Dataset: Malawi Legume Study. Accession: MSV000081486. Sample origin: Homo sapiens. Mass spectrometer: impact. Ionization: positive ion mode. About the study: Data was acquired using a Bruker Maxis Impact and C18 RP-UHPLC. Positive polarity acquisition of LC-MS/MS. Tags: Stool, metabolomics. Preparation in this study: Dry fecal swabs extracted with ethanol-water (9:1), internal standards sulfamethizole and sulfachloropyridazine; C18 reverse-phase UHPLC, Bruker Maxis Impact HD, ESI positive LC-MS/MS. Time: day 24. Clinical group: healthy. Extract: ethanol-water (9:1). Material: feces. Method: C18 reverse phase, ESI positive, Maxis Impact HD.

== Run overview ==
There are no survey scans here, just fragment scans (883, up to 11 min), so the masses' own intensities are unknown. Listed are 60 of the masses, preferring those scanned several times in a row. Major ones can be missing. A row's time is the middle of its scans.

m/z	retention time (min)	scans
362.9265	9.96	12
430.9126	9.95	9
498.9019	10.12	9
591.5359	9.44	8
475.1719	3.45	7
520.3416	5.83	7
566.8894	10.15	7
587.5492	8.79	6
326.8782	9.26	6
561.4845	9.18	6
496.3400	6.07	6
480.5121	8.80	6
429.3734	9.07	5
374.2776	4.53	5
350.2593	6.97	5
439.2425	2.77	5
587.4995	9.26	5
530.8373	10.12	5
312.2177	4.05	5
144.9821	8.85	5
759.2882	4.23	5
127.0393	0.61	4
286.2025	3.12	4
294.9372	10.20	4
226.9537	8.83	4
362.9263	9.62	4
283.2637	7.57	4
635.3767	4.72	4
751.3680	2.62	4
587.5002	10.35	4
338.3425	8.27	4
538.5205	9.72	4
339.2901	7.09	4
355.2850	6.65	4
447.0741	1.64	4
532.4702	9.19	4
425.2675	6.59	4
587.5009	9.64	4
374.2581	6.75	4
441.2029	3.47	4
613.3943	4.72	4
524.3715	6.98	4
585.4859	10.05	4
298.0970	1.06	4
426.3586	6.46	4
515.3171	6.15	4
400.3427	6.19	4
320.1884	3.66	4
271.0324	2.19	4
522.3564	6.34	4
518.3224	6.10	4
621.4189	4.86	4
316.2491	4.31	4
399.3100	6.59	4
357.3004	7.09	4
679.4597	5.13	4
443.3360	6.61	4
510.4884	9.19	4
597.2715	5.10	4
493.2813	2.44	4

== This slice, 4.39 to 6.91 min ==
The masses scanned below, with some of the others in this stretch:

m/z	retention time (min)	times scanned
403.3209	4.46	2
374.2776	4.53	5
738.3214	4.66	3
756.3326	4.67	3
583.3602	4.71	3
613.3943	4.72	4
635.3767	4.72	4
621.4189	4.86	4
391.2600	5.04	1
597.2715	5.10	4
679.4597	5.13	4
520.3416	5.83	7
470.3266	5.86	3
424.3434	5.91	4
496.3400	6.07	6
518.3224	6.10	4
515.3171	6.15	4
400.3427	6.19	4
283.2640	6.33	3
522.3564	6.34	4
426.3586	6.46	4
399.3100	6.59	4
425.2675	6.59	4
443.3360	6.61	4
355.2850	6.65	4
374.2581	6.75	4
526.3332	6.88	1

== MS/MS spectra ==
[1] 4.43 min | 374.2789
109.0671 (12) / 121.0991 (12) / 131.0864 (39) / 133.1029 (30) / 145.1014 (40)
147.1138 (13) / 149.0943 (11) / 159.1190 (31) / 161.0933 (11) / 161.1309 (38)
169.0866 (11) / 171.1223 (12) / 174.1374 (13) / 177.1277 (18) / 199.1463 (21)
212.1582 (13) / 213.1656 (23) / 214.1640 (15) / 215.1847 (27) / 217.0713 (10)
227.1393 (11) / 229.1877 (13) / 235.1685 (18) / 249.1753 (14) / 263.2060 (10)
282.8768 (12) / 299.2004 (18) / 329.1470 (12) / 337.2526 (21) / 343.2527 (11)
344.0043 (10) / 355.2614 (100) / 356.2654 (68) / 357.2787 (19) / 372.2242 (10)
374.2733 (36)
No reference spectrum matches. No formula scored well. Low-mass fragments fit 169.0866 C9H13O3+, 145.1014 C11H13+.

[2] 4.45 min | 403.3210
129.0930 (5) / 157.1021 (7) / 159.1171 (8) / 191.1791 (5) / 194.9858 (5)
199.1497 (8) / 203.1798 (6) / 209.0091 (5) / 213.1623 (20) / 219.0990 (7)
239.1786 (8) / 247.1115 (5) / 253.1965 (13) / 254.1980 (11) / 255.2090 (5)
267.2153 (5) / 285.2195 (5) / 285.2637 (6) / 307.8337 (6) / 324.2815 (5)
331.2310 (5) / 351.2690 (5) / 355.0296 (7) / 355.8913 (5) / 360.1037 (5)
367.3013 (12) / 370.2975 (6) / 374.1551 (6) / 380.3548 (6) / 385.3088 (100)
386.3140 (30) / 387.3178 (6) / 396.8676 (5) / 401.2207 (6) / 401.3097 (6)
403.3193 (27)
Ion C26H43O3+, likely [M+H]+ of C26H42O3; structure open.

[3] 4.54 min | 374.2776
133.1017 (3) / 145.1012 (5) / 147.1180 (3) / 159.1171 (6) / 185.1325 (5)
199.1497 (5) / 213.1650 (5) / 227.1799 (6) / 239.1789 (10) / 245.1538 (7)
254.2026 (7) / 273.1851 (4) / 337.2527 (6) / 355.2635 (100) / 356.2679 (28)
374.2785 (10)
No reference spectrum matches. No formula scored well. Low-mass fragments fit 159.1171 C12H15+, 145.1012 C11H13+.

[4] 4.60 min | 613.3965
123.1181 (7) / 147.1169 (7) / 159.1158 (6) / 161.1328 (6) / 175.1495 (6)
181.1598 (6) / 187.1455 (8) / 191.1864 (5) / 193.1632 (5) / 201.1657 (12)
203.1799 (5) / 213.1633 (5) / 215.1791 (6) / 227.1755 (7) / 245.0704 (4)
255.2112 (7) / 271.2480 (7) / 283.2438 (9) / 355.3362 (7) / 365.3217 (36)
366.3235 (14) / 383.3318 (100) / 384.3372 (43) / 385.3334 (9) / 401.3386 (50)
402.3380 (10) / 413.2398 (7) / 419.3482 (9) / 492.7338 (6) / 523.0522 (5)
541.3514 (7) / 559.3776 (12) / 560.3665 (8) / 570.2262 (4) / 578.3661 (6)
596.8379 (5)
Tentative composition C33H57O10+. This scan alone may not settle the call.

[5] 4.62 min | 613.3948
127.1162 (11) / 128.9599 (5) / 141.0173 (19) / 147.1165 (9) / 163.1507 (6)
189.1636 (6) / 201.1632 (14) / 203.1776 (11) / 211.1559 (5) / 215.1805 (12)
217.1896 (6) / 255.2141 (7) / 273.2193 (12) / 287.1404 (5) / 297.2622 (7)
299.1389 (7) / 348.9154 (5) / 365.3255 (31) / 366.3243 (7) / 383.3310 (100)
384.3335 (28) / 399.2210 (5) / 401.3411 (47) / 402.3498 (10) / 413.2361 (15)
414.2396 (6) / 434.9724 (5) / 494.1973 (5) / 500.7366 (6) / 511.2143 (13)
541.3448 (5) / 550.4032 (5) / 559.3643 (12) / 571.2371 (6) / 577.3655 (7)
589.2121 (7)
Ion C33H57O10+, likely [M+H]+ of C33H56O10; structure open. This scan alone may not settle the call. (p = 0.71).
Peak formulas, by exact mass: m/z 147.1165 C11H15+ | m/z 189.1636 C14H21+ | m/z 201.1632 C15H21+ | m/z 215.1805 C16H23+ | m/z 383.3310 C27H43O+ | m/z 401.3411 C27H45O2+ | m/z 402.3498 C27H46O2+• | m/z 559.3643 C33H51O7+
Chance of each structure for C33H56O10 [M+H]+: cholestane-3,7,12,25-tetrol-3-glucuronide, CC(CCCC(C)(C)O)C1CCC2C3C(O)CC4CC(OC5OC(C(=O)O)C(O)C(O)C5O)CCC4(C)C3CC(O)C12C: 16% | something else: 84%

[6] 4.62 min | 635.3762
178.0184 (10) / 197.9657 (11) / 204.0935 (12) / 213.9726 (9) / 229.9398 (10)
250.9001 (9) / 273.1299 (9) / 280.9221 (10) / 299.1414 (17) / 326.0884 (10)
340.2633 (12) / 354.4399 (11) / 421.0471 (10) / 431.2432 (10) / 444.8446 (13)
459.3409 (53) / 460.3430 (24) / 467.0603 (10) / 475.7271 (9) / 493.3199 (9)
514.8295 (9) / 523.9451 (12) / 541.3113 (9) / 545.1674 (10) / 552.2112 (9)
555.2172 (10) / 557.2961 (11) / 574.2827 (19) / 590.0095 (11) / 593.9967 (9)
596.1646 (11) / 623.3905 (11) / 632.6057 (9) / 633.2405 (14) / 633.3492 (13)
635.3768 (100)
Comes out with scan 5, and the two masses fit one molecule, C33H56O10, as [M+H]+ there and [M+Na]+ here. The ion is then C33H56NaO10+.

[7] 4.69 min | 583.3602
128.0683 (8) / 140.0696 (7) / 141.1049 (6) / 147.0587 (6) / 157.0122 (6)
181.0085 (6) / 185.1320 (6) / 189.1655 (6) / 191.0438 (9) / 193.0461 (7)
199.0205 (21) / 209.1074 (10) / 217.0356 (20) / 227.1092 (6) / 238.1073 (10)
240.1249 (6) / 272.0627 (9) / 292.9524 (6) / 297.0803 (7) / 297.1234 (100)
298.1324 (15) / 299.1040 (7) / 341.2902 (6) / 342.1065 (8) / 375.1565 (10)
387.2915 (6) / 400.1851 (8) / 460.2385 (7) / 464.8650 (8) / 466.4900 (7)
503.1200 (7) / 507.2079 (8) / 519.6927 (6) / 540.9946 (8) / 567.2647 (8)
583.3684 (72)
Tentative composition C33H52NaO7+. Another ion of the same compound would help confirm this.

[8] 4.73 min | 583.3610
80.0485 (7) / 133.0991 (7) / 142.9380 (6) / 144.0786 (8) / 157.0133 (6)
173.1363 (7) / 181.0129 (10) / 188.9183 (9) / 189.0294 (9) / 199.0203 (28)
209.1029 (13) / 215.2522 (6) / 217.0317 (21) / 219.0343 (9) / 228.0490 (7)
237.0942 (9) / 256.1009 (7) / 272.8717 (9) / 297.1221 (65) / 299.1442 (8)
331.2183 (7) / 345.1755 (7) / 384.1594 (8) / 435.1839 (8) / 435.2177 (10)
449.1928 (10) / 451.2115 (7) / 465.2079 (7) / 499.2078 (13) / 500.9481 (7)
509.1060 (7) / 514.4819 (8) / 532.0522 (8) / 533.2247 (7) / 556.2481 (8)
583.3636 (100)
Tentative composition C33H52NaO7+. Another ion of the same compound would help confirm this.

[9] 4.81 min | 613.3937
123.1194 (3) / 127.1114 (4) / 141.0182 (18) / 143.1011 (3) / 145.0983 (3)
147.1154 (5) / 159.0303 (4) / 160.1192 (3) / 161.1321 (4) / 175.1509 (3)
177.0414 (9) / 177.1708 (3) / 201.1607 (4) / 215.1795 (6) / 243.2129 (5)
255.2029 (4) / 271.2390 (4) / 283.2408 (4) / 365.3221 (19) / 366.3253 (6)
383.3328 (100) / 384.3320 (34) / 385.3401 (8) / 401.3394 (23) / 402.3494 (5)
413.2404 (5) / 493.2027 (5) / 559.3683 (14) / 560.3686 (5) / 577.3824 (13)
Composition C33H57O10+; not identified further. This scan alone may not settle the call.

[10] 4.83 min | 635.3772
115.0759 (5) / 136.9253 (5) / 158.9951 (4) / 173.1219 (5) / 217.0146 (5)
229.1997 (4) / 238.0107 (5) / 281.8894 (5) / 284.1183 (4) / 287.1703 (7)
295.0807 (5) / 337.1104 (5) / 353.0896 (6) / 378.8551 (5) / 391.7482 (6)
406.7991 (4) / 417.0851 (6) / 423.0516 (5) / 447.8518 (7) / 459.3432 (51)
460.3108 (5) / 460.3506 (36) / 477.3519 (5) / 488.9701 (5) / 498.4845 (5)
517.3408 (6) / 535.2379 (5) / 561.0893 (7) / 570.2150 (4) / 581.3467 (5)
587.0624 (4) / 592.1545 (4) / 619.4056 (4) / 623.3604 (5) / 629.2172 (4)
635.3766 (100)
This mass peaks at the same time as that of scan 5, and the two masses fit one molecule, C33H56O10, as [M+H]+ there and [M+Na]+ here. The ion is then C33H56NaO10+.

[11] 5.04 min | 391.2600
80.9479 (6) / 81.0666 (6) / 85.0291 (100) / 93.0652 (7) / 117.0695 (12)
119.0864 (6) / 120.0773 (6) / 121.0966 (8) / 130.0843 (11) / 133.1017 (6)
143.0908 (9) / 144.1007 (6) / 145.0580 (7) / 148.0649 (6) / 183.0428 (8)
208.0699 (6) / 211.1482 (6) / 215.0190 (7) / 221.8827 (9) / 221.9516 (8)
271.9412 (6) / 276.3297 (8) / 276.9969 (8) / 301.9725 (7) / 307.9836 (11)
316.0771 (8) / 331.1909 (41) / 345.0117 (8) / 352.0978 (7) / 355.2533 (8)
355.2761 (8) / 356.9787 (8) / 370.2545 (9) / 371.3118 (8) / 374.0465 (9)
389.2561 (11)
Tentative composition C22H35N2O4+. (p = 0.80).
Peak formulas, by exact mass: m/z 85.0291 C4H5O2+ | m/z 93.0652 C2H9N2O2+ | m/z 117.0695 C9H9+ | m/z 119.0864 C9H11+ | m/z 121.0966 C4H13N2O2+ | m/z 133.1017 C10H13+ | m/z 211.1482 C16H19+ | m/z 331.1909 C20H27O4+

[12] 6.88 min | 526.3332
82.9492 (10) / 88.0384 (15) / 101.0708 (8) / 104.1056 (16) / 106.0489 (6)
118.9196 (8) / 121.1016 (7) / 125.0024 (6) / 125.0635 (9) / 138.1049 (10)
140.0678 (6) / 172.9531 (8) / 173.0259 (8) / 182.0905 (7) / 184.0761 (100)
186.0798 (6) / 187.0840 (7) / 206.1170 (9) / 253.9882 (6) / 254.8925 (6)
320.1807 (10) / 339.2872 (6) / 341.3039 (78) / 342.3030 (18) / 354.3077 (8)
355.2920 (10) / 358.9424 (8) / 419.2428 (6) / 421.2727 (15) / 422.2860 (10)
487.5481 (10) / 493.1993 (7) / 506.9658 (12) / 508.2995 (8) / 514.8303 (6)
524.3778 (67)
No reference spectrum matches. No formula scored well. Low-mass fragments fit 121.1016 C9H13+, 101.0708 C4H9N2O+.

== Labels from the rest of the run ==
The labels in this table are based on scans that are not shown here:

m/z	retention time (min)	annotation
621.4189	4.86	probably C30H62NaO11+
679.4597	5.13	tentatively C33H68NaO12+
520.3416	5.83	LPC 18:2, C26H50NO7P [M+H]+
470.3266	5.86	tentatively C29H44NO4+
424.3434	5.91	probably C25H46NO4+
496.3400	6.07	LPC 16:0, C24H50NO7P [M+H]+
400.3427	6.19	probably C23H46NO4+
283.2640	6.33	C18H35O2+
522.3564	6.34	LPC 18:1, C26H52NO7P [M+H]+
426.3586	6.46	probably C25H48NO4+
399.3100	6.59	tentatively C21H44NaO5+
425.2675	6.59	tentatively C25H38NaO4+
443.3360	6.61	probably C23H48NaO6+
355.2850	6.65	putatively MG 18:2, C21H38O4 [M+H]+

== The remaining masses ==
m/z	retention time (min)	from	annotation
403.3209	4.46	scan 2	probably C26H42O3 [M+H]+
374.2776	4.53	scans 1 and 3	unknown
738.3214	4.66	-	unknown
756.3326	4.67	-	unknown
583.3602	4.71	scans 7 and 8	tentatively C33H52NaO7+
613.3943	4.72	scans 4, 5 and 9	probably C33H56O10 [M+H]+
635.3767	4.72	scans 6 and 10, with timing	probably [M+Na]+ of the molecule that gives 613.3943 (C33H56O10)
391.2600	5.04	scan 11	tentatively C22H35N2O4+
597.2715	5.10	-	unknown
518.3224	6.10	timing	probably [M+Na]+ of the molecule that gives 496.3400 (LPC 16:0)
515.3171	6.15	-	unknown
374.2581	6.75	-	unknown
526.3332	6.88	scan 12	unknown

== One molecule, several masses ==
- At 4.72 min, 2 masses probably come from one molecule, C33H56O10: 613.3943 [M+H]+ and 635.3767 [M+Na]+.
- At 6.07 min, 2 masses probably come from one molecule, LPC 16:0 (C24H50NO7P): 496.3400 [M+H]+ and 518.3224 [M+Na]+.